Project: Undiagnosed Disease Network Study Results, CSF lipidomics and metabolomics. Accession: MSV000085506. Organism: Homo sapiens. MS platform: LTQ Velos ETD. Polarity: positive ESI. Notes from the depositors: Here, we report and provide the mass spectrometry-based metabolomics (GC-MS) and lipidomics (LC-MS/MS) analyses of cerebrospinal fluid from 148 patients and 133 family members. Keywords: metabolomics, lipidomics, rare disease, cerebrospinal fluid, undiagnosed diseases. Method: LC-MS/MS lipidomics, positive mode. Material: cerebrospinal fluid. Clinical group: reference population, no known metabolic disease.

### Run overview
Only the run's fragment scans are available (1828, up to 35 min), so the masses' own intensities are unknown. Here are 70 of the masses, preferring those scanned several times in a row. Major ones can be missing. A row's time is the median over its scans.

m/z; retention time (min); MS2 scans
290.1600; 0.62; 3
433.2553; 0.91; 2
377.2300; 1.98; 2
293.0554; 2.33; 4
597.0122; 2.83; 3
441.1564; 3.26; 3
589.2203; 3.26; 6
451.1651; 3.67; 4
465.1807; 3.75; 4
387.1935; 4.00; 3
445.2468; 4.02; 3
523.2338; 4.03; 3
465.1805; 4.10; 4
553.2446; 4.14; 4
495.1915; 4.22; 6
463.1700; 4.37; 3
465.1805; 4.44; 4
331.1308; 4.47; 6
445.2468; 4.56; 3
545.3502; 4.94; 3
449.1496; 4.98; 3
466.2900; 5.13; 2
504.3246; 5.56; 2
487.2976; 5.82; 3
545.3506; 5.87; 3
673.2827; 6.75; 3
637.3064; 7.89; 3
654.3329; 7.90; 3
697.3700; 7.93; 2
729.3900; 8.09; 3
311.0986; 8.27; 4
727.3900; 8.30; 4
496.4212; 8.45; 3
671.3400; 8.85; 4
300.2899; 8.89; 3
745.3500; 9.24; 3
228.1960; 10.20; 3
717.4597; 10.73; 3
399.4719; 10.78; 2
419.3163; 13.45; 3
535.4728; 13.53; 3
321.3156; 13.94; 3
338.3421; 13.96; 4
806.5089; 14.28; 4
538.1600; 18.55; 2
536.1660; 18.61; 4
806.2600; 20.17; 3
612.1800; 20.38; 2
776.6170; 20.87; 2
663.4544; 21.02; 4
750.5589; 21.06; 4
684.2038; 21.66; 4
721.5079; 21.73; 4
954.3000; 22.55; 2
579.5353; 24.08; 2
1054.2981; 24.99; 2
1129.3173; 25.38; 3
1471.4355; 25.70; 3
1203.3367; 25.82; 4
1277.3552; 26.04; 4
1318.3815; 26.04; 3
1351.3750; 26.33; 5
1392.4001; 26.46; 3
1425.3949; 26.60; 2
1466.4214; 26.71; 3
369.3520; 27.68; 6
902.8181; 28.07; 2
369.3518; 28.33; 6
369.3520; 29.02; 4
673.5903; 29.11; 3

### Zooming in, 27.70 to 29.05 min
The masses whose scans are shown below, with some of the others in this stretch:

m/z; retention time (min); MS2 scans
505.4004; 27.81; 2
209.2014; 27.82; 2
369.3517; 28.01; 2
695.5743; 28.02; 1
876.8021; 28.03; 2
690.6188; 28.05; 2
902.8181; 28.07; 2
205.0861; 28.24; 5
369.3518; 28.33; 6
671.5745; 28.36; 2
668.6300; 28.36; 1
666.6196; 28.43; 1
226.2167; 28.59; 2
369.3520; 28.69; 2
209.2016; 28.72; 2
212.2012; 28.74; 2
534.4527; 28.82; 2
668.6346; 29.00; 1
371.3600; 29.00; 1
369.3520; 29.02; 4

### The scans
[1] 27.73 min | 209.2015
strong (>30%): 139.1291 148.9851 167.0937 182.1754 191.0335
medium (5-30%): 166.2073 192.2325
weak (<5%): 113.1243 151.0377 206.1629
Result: Composition C13H25N2+; not identified further. A better scan would help confirm this. Much of the strong signal is not assigned to this ion.

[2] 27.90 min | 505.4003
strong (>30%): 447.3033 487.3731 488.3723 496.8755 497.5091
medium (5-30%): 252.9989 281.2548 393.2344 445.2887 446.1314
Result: Ion formula probably C30H53N2O4+. A better scan would help confirm this. Much of the strong signal is not assigned to this ion.

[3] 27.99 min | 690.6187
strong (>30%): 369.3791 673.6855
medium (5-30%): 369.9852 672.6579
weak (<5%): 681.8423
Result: Ion formula probably C47H80NO2+. A better scan would help confirm this. Much of the strong signal is not assigned to this ion.

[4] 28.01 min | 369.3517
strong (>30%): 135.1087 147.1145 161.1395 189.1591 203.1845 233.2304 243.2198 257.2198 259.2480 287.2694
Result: Ion formula probably C27H45+. A better scan would help confirm this. Much of the strong signal is not assigned to this ion.

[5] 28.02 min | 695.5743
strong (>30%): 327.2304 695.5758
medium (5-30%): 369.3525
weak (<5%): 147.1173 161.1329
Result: Likely the lipid CE 20:4 (C47H76O2, [M+Na]+). (p = 0.80)

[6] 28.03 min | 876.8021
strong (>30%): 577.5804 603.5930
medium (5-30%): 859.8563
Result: Composition C55H106NO6+; not identified further. (p = 0.97) Likely class: Glycerolipids. A better scan would help confirm this.

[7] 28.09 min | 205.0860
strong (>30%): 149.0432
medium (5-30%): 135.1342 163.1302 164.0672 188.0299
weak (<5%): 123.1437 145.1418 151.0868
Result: Ion formula probably C12H13O3+. A better scan would help confirm this. Much of the strong signal is not assigned to this ion.

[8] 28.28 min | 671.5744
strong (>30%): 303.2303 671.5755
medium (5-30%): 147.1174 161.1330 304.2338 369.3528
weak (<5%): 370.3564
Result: Tentatively the lipid CE 18:2 (C45H76O2, [M+Na]+). (p = 0.57).
Peak formulas, by exact mass: 147.1174 C11H15+; 161.1330 C12H17+; 671.5755 C45H76NaO2+ (precursor)

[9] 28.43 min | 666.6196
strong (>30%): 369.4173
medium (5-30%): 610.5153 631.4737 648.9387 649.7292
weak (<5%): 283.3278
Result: Elutes with scan 8, and together they fit one molecule, C45H76O2, as [M+Na]+ there and [M+NH4]+ here. So this ion is probably C45H80NO2+.

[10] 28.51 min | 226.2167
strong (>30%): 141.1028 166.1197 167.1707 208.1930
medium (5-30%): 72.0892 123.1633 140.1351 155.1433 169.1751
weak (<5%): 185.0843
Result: Ion formula probably C14H28NO+. A better scan would help confirm this. Much of the strong signal is not assigned to this ion.

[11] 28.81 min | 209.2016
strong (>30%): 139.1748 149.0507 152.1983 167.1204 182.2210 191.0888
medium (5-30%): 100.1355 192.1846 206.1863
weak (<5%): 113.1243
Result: Ion formula probably C13H25N2+. A better scan would help confirm this. Much of the strong signal is not assigned to this ion.

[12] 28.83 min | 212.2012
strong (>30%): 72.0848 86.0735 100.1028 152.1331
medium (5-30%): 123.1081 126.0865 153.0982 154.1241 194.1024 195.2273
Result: Ion formula probably C13H26NO+. Much of the strong signal is not assigned to this ion.

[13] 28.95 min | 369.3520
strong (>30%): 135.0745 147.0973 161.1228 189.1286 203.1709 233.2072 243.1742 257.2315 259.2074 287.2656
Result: Ion formula probably C27H45+. A better scan would help confirm this. Much of the strong signal is not assigned to this ion.

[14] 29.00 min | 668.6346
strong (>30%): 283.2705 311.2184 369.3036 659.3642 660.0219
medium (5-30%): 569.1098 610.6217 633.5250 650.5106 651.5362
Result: Composition C45H82NO2+; not identified further. A better scan would help confirm this.

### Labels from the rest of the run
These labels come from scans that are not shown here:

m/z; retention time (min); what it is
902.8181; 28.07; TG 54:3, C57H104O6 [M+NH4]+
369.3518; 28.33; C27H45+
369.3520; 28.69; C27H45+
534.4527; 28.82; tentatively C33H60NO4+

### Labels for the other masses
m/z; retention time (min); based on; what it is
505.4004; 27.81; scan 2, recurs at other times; tentatively C30H53N2O4+ (the spectrum may be mixed) (perhaps background, or a peak's tail)
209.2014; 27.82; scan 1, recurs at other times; probably C13H25N2+ (the spectrum may be mixed) (perhaps background, or a peak's tail)
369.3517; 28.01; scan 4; tentatively C27H45+ (the spectrum may be mixed)
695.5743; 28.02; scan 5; likely CE 20:4, C47H76O2 [M+Na]+
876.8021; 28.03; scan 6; probably C55H106NO6+
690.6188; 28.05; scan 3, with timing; probably [M+NH4]+ of the molecule that gives 695.5743 (likely CE 20:4)
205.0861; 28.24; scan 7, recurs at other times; tentatively C12H13O3+ (the spectrum may be mixed) (perhaps background, or a peak's tail)
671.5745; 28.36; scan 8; tentatively CE 18:2, C45H76O2 [M+Na]+
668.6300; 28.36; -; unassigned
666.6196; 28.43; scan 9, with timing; probably [M+NH4]+ of the molecule that gives 671.5745 (tentatively CE 18:2)
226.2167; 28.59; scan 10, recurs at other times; tentatively C14H28NO+ (the spectrum may be mixed) (perhaps background, or a peak's tail)
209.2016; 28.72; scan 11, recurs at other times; tentatively C13H25N2+ (the spectrum may be mixed) (perhaps background, or a peak's tail)
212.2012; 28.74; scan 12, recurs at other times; tentatively C13H26NO+ (the spectrum may be mixed) (perhaps background, or a peak's tail)
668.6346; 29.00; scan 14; probably C45H82NO2+
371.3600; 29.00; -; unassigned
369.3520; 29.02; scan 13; tentatively C27H45+ (the spectrum may be mixed)

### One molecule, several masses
- At 28.02 min, 2 masses probably come from one molecule, likely CE 20:4 (C47H76O2): 695.5743 [M+Na]+ and 690.6188 [M+NH4]+.
- At 28.36 min, 2 masses probably come from one molecule, tentatively CE 18:2 (C45H76O2): 671.5745 [M+Na]+ and 666.6196 [M+NH4]+.